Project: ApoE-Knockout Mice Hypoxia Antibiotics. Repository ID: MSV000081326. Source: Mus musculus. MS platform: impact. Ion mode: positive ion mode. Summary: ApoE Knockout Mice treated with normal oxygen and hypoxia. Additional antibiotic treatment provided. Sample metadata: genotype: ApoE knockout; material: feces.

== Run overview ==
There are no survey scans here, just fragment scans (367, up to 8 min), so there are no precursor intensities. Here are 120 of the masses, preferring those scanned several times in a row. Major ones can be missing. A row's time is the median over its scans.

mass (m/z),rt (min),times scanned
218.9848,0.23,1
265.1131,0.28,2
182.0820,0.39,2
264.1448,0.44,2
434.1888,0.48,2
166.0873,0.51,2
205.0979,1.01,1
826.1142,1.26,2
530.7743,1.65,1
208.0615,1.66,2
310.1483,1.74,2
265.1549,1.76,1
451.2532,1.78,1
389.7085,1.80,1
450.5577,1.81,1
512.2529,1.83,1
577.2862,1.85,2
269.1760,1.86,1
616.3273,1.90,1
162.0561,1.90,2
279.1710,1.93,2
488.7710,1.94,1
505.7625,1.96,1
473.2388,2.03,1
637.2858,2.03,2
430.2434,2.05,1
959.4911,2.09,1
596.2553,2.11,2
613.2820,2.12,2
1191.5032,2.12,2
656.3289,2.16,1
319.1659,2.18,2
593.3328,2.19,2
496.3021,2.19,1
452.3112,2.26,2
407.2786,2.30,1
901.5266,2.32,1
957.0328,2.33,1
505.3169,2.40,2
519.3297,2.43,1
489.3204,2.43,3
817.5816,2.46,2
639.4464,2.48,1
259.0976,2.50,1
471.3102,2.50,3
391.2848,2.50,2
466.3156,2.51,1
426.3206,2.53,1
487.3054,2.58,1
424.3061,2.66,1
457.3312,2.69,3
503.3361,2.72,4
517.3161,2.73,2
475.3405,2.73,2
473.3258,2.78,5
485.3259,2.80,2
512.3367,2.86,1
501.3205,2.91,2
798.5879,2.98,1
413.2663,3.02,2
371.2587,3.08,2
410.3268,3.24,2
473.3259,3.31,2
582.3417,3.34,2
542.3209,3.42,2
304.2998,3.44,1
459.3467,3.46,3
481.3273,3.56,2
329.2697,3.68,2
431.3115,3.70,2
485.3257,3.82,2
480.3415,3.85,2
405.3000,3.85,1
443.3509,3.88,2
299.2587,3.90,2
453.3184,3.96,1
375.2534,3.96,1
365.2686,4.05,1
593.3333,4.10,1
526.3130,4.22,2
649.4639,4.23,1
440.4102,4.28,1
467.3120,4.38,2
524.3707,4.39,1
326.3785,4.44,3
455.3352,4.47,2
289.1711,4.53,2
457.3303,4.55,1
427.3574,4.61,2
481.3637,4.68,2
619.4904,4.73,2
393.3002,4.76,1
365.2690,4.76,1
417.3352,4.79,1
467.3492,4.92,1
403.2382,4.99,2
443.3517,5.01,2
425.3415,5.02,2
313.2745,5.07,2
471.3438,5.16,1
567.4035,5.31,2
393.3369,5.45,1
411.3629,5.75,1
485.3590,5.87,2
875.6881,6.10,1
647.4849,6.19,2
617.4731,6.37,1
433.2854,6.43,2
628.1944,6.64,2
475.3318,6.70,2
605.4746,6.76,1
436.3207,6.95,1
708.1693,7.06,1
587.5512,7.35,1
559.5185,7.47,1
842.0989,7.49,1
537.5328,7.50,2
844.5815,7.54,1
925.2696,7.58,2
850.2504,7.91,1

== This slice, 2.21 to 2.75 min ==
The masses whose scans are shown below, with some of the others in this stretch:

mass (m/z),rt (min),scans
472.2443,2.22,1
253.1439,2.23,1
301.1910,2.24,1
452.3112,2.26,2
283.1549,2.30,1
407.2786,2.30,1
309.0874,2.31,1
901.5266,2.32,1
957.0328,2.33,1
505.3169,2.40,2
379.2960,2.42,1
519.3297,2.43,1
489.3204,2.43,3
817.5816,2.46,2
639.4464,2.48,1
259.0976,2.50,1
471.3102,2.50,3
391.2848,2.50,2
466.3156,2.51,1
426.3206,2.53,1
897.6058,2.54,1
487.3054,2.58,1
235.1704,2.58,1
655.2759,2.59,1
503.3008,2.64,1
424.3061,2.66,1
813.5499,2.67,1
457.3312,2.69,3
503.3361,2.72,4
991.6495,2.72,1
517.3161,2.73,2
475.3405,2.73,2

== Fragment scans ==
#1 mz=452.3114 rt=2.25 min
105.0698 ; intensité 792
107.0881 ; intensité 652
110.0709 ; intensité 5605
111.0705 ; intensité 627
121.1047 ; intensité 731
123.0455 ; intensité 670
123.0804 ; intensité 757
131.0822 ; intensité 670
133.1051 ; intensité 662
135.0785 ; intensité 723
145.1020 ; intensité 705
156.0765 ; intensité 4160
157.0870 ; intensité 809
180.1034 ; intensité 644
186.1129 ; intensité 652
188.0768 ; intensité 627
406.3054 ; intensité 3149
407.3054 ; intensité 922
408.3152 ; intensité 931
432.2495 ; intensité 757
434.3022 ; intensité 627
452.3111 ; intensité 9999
Ion C24H42N3O5+, likely [M+H]+ of C24H41N3O5; structure open. Estimated probability 0.91.
Assigned peaks:
105.0698 = C8H9+
110.0709 = C5H8N3+
123.0455 = C7H7O2+
123.0804 = C8H11O+
131.0822 = C5H11N2O2+
135.0785 = C7H9N3+•
145.1020 = C11H13+
156.0765 = C6H10N3O2+
157.0870 = C8H13O3+
180.1034 = C10H14NO2+
186.1129 = C9H16NO3+
406.3054 = C23H40N3O3+ (loss of CH2O2)
434.3022 = C24H40N3O4+ (loss of H2O)
452.3111 = C24H42N3O5+ precursor
Structure candidates for C24H41N3O5 [M+H]+, most likely first:
0.14 O=C(O)CCCCCCCCCCCCCCCCC(=O)NC(Cc1cnc[nH]1)C(=O)O (in silico)
0.05 O=C(CCCCCCCC1OC1CCCCCCCCO)NC(Cc1cnc[nH]1)C(=O)O (in silico)
0.81 not listed

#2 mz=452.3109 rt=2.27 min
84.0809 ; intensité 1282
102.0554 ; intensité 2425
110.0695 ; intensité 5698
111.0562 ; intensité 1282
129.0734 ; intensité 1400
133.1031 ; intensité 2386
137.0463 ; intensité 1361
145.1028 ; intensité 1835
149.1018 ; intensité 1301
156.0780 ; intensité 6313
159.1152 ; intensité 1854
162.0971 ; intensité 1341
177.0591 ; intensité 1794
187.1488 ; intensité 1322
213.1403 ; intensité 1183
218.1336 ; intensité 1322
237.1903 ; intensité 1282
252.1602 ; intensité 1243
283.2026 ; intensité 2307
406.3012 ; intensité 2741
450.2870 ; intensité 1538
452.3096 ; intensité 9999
Best ion formula, uncertain: C24H42N3O5+. A better scan would help confirm this.

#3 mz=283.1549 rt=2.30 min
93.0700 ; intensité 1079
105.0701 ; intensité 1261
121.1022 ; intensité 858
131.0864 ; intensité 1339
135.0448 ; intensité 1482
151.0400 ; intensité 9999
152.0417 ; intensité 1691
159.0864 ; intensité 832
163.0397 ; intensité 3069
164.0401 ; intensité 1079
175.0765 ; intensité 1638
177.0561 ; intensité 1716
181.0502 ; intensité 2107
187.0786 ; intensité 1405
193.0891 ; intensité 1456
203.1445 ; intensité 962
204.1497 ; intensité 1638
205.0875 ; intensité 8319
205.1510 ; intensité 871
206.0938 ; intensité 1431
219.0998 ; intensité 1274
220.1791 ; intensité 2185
Ion C15H23O5+, likely [M+H]+ of C15H22O5; structure open. Estimated probability 0.87.
Assigned peaks:
93.0700 = C7H9+
105.0701 = C8H9+
121.1022 = C9H13+
131.0864 = C10H11+
135.0448 = C8H7O2+
151.0400 = C8H7O3+
181.0502 = C9H9O4+
203.1445 = C14H19O+ (loss of CH4O4)
205.0875 = C12H13O3+

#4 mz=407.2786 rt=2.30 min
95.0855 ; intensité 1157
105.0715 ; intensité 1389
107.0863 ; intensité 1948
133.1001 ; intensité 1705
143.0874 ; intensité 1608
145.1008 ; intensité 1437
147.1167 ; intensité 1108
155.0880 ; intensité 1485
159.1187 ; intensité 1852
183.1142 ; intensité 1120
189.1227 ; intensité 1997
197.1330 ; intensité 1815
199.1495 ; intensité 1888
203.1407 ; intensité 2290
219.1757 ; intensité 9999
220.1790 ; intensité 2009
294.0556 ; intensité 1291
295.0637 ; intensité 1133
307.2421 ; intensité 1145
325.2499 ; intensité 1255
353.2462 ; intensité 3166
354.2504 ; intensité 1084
Ion formula C24H39O5+; adduct and structure open.

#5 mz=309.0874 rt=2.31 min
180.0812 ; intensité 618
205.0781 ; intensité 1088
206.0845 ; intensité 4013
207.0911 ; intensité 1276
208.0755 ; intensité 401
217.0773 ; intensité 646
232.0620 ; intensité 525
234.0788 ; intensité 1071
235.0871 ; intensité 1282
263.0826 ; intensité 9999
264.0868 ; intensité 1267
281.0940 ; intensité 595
Likely Flazin, O=C(O)c1cc2c([nH]c3ccccc32)c(-c2ccc(CO)o2)n1 (C17H12N2O4, [M+H]+). Estimated probability 0.80. Class: Harmala alkaloids.
Assigned peaks:
180.0812 = C13H10N+
206.0845 = C14H10N2+•
207.0911 = C14H11N2+
208.0755 = C14H10NO+
217.0773 = C15H9N2+ (loss of C2H4O4)
232.0620 = C12H10NO4+ (loss of C5H3N)
234.0788 = C15H10N2O+•
235.0871 = C15H11N2O+ (loss of C2H2O3)
263.0826 = C16H11N2O2+ (loss of CH2O2)
281.0940 = C16H13N2O3+ (loss of CO)
Structure candidates for C17H12N2O4 [M+H]+, most likely first:
0.80 Flazin, O=C(O)c1cc2c([nH]c3ccccc32)c(-c2ccc(CO)o2)n1
0.20 not listed

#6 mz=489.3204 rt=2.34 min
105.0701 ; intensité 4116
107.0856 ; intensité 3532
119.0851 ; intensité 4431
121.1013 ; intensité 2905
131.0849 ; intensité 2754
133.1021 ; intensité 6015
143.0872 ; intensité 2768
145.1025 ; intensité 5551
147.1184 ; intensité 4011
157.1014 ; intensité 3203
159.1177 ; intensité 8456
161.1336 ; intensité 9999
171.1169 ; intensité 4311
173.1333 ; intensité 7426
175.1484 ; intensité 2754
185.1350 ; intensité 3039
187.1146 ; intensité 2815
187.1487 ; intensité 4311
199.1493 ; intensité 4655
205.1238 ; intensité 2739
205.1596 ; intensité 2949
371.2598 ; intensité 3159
Ion C29H45O6+, likely [M+H]+ of C29H44O6; structure open. Estimated probability 0.79.
Assigned peaks:
105.0701 = C8H9+
107.0856 = C8H11+
119.0851 = C9H11+
121.1013 = C9H13+
131.0849 = C10H11+
145.1025 = C11H13+
157.1014 = C12H13+
159.1177 = C12H15+
161.1336 = C12H17+
171.1169 = C13H15+
173.1333 = C13H17+
175.1484 = C13H19+
187.1487 = C14H19+
199.1493 = C15H19+
205.1238 = C13H17O2+
205.1596 = C14H21O+
371.2598 = C24H35O3+
Structure candidates for C29H44O6 [M+H]+, most likely first:
0.28 CC1(C)CCC2(C(=O)O)CCC3=C(CCC4C3(C)CCC3C4(C)CC(O)C(O)C3(C)C(=O)O)C2C1
0.72 not listed

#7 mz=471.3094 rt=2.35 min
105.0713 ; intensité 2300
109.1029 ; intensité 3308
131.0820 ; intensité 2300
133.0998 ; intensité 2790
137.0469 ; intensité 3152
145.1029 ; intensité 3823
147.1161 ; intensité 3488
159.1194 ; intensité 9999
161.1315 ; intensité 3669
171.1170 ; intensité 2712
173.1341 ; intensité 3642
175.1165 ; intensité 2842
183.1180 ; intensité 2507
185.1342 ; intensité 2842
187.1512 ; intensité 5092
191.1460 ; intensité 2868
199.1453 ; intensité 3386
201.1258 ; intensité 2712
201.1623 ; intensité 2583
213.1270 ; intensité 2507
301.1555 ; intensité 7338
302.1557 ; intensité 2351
Ion formula C29H43O5+; adduct and structure open. A better scan would help confirm this. Much of the strong signal is not assigned to this ion.

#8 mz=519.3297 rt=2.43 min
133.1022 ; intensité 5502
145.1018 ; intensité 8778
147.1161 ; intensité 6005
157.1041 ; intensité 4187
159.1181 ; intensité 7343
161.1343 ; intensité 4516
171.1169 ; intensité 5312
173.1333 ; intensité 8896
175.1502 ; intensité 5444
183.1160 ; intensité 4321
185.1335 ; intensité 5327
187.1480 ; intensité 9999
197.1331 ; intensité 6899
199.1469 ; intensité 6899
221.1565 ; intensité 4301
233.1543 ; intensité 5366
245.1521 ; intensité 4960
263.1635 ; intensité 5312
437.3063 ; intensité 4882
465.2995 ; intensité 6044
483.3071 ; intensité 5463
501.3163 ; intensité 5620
Best ion formula, uncertain: C30H47O7+. Estimated probability 0.88.
Assigned peaks:
145.1018 = C11H13+
147.1161 = C11H15+
159.1181 = C12H15+
171.1169 = C13H15+
173.1333 = C13H17+
183.1160 = C14H15+
185.1335 = C14H17+
187.1480 = C14H19+
197.1331 = C15H17+
233.1543 = C15H21O2+
263.1635 = C16H23O3+
437.3063 = C29H41O3+
465.2995 = C30H41O4+ (loss of 3 H2O)

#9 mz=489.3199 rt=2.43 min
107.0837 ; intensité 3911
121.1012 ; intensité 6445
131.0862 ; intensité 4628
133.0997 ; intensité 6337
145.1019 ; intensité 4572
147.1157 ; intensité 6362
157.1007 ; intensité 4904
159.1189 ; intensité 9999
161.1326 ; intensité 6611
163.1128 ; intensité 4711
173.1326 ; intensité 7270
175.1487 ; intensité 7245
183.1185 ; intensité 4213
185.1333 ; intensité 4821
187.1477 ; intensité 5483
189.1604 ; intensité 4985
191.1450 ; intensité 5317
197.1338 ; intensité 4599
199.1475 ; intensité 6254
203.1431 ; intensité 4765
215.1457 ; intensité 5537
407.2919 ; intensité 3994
Ion C29H45O6+, likely [M+H]+ of C29H44O6; structure open. Estimated probability 0.76.
Assigned peaks:
121.1012 = C9H13+
131.0862 = C10H11+
145.1019 = C11H13+
157.1007 = C12H13+
161.1326 = C12H17+
163.1128 = C11H15O+
173.1326 = C13H17+
175.1487 = C13H19+
183.1185 = C14H15+
185.1333 = C14H17+
187.1477 = C14H19+
197.1338 = C15H17+
199.1475 = C15H19+
203.1431 = C14H19O+
Structure candidates for C29H44O6 [M+H]+, most likely first:
0.27 CC1(C)CCC2(C(=O)O)CCC3=C(CCC4C3(C)CCC3C4(C)CC(O)C(O)C3(C)C(=O)O)C2C1
0.73 not listed

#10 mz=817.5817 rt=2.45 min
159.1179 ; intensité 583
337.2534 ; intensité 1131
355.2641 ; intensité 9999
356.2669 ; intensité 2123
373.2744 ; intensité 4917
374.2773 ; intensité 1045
Ion formula C48H81O10+; adduct and structure open. Estimated probability 1.00. Class: Steroids and steroid derivatives.
Assigned peaks:
159.1179 = C12H15+
337.2534 = C24H33O+
355.2641 = C24H35O2+
373.2744 = C24H37O3+

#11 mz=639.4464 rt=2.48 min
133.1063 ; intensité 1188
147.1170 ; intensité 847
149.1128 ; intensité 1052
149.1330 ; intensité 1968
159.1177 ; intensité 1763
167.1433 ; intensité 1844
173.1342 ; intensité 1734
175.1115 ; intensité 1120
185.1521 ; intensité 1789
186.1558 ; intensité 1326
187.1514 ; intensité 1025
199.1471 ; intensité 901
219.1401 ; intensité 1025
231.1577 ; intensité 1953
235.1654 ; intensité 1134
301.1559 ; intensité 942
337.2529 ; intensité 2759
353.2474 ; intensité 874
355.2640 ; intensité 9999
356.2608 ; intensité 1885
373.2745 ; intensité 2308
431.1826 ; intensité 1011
Fragments with one fitting formula: 173.1342 C13H17+, 159.1177 C12H15+, 149.1330 C11H17+, 147.1170 C11H15+.

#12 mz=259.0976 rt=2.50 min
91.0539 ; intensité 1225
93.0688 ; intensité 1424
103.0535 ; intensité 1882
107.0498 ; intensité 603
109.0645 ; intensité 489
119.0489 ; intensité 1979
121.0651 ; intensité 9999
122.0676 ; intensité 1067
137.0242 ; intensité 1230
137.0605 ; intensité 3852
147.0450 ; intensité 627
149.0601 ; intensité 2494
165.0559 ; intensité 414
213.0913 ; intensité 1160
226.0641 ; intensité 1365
Likely O-Desmethylangolensin, CC(C(=O)c1ccc(O)cc1O)c1ccc(O)cc1 (C15H14O4, [M+H]+). Estimated probability 0.84. Class: Stilbenes.
Assigned peaks:
91.0539 = C7H7+ benzyl/tropylium
103.0535 = C8H7+
107.0498 = C7H7O+
109.0645 = C7H9O+
119.0489 = C8H7O+
121.0651 = C8H9O+ (piece *C(C)c1ccc(O)cc1)
137.0242 = C7H5O3+ (piece *C(=O)c1ccc(O)cc1O)
137.0605 = C8H9O2+
147.0450 = C9H7O2+
149.0601 = C9H9O2+ (piece *C(=O)C(C)c1ccc(O)cc1)
165.0559 = C9H9O3+ (piece *C(C)C(=O)c1ccc(O)cc1O)
213.0913 = C14H13O2+ (loss of CH2O2)
226.0641 = C14H10O3+•
Structure candidates for C15H14O4 [M+H]+, most likely first:
0.84 O-Desmethylangolensin, CC(C(=O)c1ccc(O)cc1O)c1ccc(O)cc1
0.16 not listed

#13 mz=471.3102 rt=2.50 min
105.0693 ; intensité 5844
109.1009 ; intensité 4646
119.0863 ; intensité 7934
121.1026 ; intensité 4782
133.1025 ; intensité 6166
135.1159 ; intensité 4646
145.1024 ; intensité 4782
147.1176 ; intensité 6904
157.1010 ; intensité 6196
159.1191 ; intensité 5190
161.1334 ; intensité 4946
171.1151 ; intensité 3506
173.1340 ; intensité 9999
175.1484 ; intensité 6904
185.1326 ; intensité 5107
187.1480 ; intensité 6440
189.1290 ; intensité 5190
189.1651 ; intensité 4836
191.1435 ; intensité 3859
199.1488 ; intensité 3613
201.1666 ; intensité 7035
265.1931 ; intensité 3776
Ion formula C29H43O5+; adduct and structure open. Estimated probability 1.00.
Assigned peaks:
105.0693 = C8H9+
109.1009 = C8H13+
119.0863 = C9H11+
121.1026 = C9H13+
145.1024 = C11H13+
147.1176 = C11H15+
157.1010 = C12H13+
161.1334 = C12H17+
173.1340 = C13H17+
175.1484 = C13H19+
185.1326 = C14H17+
187.1480 = C14H19+
189.1290 = C13H17O+
189.1651 = C14H21+
191.1435 = C13H19O+
199.1488 = C15H19+

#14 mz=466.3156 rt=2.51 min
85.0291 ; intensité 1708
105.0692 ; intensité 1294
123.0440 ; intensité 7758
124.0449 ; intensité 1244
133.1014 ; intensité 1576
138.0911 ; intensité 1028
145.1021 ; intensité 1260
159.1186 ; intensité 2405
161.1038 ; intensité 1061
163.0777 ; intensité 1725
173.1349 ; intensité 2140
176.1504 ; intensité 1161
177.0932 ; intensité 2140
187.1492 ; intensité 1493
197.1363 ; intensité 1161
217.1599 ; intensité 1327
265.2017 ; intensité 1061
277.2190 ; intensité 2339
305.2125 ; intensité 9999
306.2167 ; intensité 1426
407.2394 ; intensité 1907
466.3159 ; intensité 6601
Best ion formula, uncertain: C26H44NO6+. Estimated probability 0.75.
Assigned peaks:
85.0291 = C4H5O2+
105.0692 = C8H9+
123.0440 = C7H7O2+
138.0911 = C8H12NO+
145.1021 = C11H13+
187.1492 = C14H19+
217.1599 = C15H21O+
265.2017 = C13H29O5+
277.2190 = C18H29O2+
305.2125 = C19H29O3+
466.3159 = C26H44NO6+ precursor

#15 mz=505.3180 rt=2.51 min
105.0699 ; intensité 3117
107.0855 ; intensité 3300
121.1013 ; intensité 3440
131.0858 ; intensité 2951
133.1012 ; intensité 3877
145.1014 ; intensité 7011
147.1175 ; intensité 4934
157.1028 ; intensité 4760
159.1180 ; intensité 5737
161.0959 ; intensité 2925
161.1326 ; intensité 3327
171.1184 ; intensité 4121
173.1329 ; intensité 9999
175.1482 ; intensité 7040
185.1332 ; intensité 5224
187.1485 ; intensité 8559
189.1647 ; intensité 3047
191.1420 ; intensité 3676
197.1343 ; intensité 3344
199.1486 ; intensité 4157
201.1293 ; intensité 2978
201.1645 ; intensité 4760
Ion C29H45O7+, likely [M+H]+ of C29H44O7; structure open. Estimated probability 0.75.
Assigned peaks:
105.0699 = C8H9+
107.0855 = C8H11+
121.1013 = C9H13+
131.0858 = C10H11+
145.1014 = C11H13+
147.1175 = C11H15+
159.1180 = C12H15+
161.0959 = C11H13O+
161.1326 = C12H17+
171.1184 = C13H15+
173.1329 = C13H17+
175.1482 = C13H19+
185.1332 = C14H17+
187.1485 = C14H19+
189.1647 = C14H21+
197.1343 = C15H17+
199.1486 = C15H19+
201.1293 = C14H17O+
201.1645 = C15H21+

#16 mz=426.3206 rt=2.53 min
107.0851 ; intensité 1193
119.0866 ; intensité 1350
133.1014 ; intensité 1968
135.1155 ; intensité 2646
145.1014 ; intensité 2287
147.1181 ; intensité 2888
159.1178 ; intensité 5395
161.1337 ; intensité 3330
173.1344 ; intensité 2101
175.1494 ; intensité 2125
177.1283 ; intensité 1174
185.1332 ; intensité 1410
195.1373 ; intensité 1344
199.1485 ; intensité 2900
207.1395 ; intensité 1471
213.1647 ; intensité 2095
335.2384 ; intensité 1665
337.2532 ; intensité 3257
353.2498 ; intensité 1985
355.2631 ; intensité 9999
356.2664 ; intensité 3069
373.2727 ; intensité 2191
Likely Muricholic acid, CC(CCC(=O)O)C1CCC2C3C(O)C(O)C4CC(O)CCC4(C)C3CCC12C (C24H40O5, [M+NH4]+). Estimated probability 0.70. Class: Steroids and steroid derivatives.
Assigned peaks:
107.0851 = C8H11+
119.0866 = C9H11+
145.1014 = C11H13+
147.1181 = C11H15+
159.1178 = C12H15+
161.1337 = C12H17+
175.1494 = C13H19+
177.1283 = C12H17O+
185.1332 = C14H17+
195.1373 = C12H19O2+
199.1485 = C15H19+
207.1395 = C13H19O2+
213.1647 = C16H21+
337.2532 = C24H33O+
355.2631 = C24H35O2+
373.2727 = C24H37O3+ (loss of 2 H2O + NH3)
Structure candidates for C24H40O5 [M+NH4]+, most likely first:
0.70 Muricholic acid, CC(CCC(=O)O)C1CCC2C3C(O)C(O)C4CC(O)CCC4(C)C3CCC12C
0.05 CC(CCC(=O)O)C1CCC2C3C(O)CC4CC(O)CCC4(C)C3C(O)CC12C
0.25 not listed

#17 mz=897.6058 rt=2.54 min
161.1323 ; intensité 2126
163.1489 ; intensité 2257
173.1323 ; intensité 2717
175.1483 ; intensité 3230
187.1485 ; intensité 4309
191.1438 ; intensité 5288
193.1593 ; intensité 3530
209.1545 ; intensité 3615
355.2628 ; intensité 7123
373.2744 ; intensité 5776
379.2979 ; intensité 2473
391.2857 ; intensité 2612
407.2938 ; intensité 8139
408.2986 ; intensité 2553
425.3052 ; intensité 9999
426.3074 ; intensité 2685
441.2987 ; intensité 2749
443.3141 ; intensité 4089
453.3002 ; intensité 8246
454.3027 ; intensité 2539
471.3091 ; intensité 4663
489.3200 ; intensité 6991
Fragments with one fitting formula: 163.1489 C12H19+.

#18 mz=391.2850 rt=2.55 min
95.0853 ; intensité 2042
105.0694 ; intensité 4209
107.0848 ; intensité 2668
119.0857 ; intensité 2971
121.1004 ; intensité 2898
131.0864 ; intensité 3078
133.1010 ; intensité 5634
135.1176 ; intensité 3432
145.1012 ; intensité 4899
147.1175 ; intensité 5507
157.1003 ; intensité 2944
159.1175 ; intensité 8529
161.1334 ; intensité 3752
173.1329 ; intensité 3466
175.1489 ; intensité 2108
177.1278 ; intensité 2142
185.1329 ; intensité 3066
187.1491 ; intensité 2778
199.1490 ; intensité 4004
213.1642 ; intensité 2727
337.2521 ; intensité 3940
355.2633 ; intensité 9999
Appears at about the same time as scan 16, and the two masses fit one molecule, C24H40O5, as [M+NH4]+ there and [M+H-H2O]+ here. That would make the ion C24H39O4+.
Assigned peaks:
95.0853 = C7H11+
105.0694 = C8H9+
107.0848 = C8H11+
119.0857 = C9H11+
121.1004 = C9H13+
131.0864 = C10H11+
135.1176 = C10H15+
145.1012 = C11H13+
147.1175 = C11H15+
159.1175 = C12H15+
161.1334 = C12H17+
173.1329 = C13H17+
175.1489 = C13H19+
177.1278 = C12H17O+
185.1329 = C14H17+
187.1491 = C14H19+
199.1490 = C15H19+
213.1642 = C16H21+
337.2521 = C24H33O+ (loss of 3 H2O)
355.2633 = C24H35O2+ (loss of 2 H2O)

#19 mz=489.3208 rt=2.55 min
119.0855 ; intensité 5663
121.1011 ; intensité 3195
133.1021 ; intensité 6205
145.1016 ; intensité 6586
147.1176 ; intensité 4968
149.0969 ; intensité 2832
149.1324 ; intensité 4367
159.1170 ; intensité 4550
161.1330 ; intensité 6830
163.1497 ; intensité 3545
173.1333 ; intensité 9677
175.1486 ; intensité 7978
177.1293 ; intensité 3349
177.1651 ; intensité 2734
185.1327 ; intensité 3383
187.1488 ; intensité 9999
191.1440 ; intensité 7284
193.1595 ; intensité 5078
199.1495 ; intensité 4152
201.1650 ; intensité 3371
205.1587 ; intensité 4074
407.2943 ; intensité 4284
Ion formula C29H45O6+; adduct and structure open. Estimated probability 0.99.
Assigned peaks:
119.0855 = C9H11+
121.1011 = C9H13+
145.1016 = C11H13+
147.1176 = C11H15+
149.0969 = C10H13O+
149.1324 = C11H17+
159.1170 = C12H15+
161.1330 = C12H17+
163.1497 = C12H19+
173.1333 = C13H17+
175.1486 = C13H19+
177.1651 = C13H21+
185.1327 = C14H17+
187.1488 = C14H19+
191.1440 = C13H19O+
193.1595 = C13H21O+
199.1495 = C15H19+
201.1650 = C15H21+
205.1587 = C14H21O+
407.2943 = C28H39O2+

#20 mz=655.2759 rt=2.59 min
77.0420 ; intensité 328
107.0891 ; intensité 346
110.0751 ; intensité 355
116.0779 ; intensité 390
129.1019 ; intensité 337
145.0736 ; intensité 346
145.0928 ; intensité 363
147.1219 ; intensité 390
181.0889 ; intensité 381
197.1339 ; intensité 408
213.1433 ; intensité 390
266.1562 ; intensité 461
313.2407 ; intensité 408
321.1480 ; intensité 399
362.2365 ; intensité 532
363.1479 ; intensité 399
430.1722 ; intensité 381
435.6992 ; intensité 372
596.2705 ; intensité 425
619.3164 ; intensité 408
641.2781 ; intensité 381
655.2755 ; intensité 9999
Best ion formula, uncertain: C36H39N4O8+. A better scan would help confirm this. Estimated probability 0.83.
Assigned peaks:
129.1019 = C6H13N2O+
181.0889 = C13H11N+•
197.1339 = C15H17+
266.1562 = C18H20NO+
313.2407 = C19H29N4+
362.2365 = C24H30N2O+•
655.2755 = C36H39N4O8+ precursor

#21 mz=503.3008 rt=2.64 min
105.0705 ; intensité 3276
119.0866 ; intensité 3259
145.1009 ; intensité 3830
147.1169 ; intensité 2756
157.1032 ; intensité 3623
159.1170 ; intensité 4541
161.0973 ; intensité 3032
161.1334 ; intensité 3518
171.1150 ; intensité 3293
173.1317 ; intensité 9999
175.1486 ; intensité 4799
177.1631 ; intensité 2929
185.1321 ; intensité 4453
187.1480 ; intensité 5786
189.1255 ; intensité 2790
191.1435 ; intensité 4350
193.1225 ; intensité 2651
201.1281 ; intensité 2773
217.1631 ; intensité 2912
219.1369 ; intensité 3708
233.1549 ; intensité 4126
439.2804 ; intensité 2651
Ion C29H43O7+, likely [M+H]+ of C29H42O7; structure open. A better scan would help confirm this. Estimated probability 0.81.
Assigned peaks:
105.0705 = C8H9+
119.0866 = C9H11+
145.1009 = C11H13+
147.1169 = C11H15+
159.1170 = C12H15+
161.0973 = C11H13O+
161.1334 = C12H17+
173.1317 = C13H17+
175.1486 = C13H19+
177.1631 = C13H21+
185.1321 = C14H17+
187.1480 = C14H19+
191.1435 = C13H19O+
193.1225 = C12H17O2+
201.1281 = C14H17O+
219.1369 = C14H19O2+
233.1549 = C15H21O2+

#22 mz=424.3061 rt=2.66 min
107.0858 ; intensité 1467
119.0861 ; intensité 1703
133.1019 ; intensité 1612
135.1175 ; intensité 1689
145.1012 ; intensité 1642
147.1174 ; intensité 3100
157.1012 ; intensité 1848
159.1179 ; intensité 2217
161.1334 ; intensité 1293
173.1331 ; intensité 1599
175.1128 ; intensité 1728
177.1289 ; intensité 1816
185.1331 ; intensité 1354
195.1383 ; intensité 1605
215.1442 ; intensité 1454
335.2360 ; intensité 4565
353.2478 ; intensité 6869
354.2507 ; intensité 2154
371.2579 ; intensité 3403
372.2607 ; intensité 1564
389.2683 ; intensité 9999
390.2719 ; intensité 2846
Ion C24H42NO5+, likely [M+NH4]+ of C24H38O5; structure open. Estimated probability 0.98. Class: Steroids and steroid derivatives.
Assigned peaks:
107.0858 = C8H11+
119.0861 = C9H11+
135.1175 = C10H15+
145.1012 = C11H13+
147.1174 = C11H15+
157.1012 = C12H13+
159.1179 = C12H15+
161.1334 = C12H17+
173.1331 = C13H17+
175.1128 = C12H15O+
177.1289 = C12H17O+
185.1331 = C14H17+
195.1383 = C12H19O2+
215.1442 = C15H19O+
335.2360 = C24H31O+
353.2478 = C24H33O2+
371.2579 = C24H35O3+ (loss of 2 H2O + NH3)
389.2683 = C24H37O4+ (loss of H2O + NH3)
Structure candidates for C24H38O5 [M+NH4]+, most likely first:
0.15 CC(CCC(=O)O)C1CCC2C3C(O)C(=O)C4CC(O)CCC4(C)C3CCC12C
0.04 CC(CCC(=O)O)C1CCC2C3OC(=O)CC4CC(O)CCC4(C)C3CCC12C
0.04 2beta,3beta-Dihydroxy-6-oxo-5alpha-cholan-24-oic Acid, CC(CCC(=O)O)C1CCC2C3CC(=O)C4CC(O)C(O)CC4(C)C3CCC12C
0.77 not listed

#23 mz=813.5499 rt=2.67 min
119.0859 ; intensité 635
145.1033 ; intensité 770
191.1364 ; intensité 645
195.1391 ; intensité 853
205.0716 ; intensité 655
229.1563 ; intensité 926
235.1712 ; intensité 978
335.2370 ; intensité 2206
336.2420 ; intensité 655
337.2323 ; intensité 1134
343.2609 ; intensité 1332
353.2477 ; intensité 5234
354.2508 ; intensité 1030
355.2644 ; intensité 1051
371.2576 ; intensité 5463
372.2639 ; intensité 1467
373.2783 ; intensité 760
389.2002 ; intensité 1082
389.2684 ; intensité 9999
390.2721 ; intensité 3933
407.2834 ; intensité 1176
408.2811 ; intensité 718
Comes out with scan 22, and together they fit one molecule, C24H38O5, as [M+NH4]+ there and [2M+H]+ here. That would make the ion C48H77O10+.
Assigned peaks:
119.0859 = C9H11+
195.1391 = C12H19O2+
205.0716 = C8H13O6+
235.1712 = C15H23O2+
335.2370 = C24H31O+
353.2477 = C24H33O2+
355.2644 = C24H35O2+
371.2576 = C24H35O3+
389.2684 = C24H37O4+

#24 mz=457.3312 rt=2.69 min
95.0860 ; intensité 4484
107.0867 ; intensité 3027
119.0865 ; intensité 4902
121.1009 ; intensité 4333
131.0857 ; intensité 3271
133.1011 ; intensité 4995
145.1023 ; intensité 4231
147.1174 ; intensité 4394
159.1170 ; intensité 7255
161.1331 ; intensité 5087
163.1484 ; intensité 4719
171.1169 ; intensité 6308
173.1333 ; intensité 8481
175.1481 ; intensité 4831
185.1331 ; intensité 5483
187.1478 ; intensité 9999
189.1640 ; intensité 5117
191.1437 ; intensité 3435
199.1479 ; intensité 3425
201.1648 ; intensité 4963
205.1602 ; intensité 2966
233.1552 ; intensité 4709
Ion formula C29H45O4+; adduct and structure open. Estimated probability 1.00.
Assigned peaks:
95.0860 = C7H11+
107.0867 = C8H11+
119.0865 = C9H11+
121.1009 = C9H13+
131.0857 = C10H11+
145.1023 = C11H13+
147.1174 = C11H15+
159.1170 = C12H15+
161.1331 = C12H17+
163.1484 = C12H19+
171.1169 = C13H15+
173.1333 = C13H17+
175.1481 = C13H19+
185.1331 = C14H17+
187.1478 = C14H19+
189.1640 = C14H21+
191.1437 = C13H19O+
199.1479 = C15H19+
201.1648 = C15H21+
205.1602 = C14H21O+
233.1552 = C15H21O2+

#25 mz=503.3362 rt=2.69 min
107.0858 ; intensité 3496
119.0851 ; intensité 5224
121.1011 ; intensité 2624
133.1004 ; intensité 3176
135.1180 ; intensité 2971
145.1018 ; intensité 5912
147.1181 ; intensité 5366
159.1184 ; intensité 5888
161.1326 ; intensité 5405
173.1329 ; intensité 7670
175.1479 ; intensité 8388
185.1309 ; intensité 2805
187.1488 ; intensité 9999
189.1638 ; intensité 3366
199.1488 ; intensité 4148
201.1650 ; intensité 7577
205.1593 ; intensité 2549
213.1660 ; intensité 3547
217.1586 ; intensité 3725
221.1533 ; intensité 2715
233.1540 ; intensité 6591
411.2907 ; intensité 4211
Level 3: C30H46O6 | [M+H]+ | ilexgeninA or isomer | OC(=O)C12CCC(C)C(C)(O)C1C1=CCC3C4(C)CCC(O)C(C)(C(=O)O)C4CCC3(C)C1(C)CC2.
Assigned peaks:
107.0858 = C8H11+
119.0851 = C9H11+
121.1011 = C9H13+
135.1180 = C10H15+
145.1018 = C11H13+
147.1181 = C11H15+
159.1184 = C12H15+
161.1326 = C12H17+
173.1329 = C13H17+
175.1479 = C13H19+
187.1488 = C14H19+
189.1638 = C14H21+
199.1488 = C15H19+
201.1650 = C15H21+
221.1533 = C14H21O2+

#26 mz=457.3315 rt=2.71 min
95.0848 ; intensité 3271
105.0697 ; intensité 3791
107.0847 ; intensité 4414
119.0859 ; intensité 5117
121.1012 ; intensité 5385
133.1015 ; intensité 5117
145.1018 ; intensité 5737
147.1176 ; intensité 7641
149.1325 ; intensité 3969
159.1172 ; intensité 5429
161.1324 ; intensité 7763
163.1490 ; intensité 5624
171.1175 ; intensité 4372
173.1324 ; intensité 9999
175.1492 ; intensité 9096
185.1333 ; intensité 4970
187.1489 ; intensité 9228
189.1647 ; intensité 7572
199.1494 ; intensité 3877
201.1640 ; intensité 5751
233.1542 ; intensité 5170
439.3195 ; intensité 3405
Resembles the [M+H]+ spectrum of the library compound (C=C(C)C1CCC2(C(=O)O)CCC3(C)C(CCC4C5(C)CCC(=O)C(C)(C)C5C(O)CC43C)C12, m/z 471.3469); the precursor differs by -CH2. That gives C29H44O4 ([M+H]+). Suggests one CH2 fewer (demethylated form or lower homolog). The formula is firmer than the structure.
Assigned peaks:
95.0848 = C7H11+
105.0697 = C8H9+
107.0847 = C8H11+
119.0859 = C9H11+
121.1012 = C9H13+
145.1018 = C11H13+
147.1176 = C11H15+
149.1325 = C11H17+
159.1172 = C12H15+
161.1324 = C12H17+
163.1490 = C12H19+
171.1175 = C13H15+
173.1324 = C13H17+
175.1492 = C13H19+
185.1333 = C14H17+
187.1489 = C14H19+
189.1647 = C14H21+
199.1494 = C15H19+
201.1640 = C15H21+
439.3195 = C29H43O3+ (loss of H2O)

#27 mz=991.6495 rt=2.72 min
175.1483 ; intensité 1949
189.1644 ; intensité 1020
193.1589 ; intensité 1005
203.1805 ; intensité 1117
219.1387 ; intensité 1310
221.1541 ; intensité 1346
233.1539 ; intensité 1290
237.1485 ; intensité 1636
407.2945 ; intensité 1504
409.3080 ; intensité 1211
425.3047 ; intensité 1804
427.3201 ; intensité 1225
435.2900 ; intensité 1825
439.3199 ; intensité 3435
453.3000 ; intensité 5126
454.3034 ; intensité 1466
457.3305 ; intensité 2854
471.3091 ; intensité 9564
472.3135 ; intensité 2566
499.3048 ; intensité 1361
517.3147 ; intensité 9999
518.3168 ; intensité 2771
No annotation.

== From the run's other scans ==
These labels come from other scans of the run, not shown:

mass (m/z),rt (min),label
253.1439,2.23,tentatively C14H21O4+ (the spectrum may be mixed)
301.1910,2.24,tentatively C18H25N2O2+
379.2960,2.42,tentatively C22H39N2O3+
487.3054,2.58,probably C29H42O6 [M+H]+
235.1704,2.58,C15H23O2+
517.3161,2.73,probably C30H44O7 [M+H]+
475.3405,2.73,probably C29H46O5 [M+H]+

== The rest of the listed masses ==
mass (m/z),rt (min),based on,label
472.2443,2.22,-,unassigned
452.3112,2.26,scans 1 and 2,probably C24H41N3O5 [M+H]+
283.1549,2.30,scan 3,probably C15H22O5 [M+H]+
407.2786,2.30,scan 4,probably C24H39O5+
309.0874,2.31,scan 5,"likely Flazin, C17H12N2O4 [M+H]+"
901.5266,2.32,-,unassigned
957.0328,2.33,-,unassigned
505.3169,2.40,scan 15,probably C29H44O7 [M+H]+
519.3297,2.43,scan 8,tentatively C30H47O7+
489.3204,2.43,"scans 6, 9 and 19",probably C29H44O6 [M+H]+
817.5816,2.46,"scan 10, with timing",probably [2M+H]+ of the molecule that gives 426.3206 (likely Muricholic acid)
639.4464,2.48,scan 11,unassigned
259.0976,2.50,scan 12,"likely O-Desmethylangolensin, C15H14O4 [M+H]+"
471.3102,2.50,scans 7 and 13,probably C29H43O5+ (the spectrum may be mixed)
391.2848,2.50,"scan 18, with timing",probably [M+H-H2O]+ of the molecule that gives 426.3206 (likely Muricholic acid)
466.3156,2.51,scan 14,tentatively C26H44NO6+
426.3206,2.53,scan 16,"likely Muricholic acid, C24H40O5 [M+NH4]+"
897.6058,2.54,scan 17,unassigned
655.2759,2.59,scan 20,tentatively C36H39N4O8+
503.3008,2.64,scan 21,probably C29H42O7 [M+H]+
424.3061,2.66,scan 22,probably C24H38O5 [M+NH4]+
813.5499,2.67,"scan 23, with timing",probably [2M+H]+ of the molecule that gives 424.3061 (C24H38O5)
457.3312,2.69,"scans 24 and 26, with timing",probably [M+H-H2O]+ of the molecule that gives 475.3405 (C29H46O5)
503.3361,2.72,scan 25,"tentatively ilexgeninA or an isomer, C30H46O6 [M+H]+"
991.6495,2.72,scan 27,unassigned

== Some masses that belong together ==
- At 2.53 min, 3 masses probably come from one molecule, likely Muricholic acid (C24H40O5): 426.3206 [M+NH4]+, 391.2848 [M+H-H2O]+ and 817.5816 [2M+H]+.
- At 2.66 min, 2 masses probably come from one molecule, C24H38O5: 424.3061 [M+NH4]+ and 813.5499 [2M+H]+.
- At 2.73 min, 2 masses probably come from one molecule, C29H46O5: 475.3405 [M+H]+ and 457.3312 [M+H-H2O]+.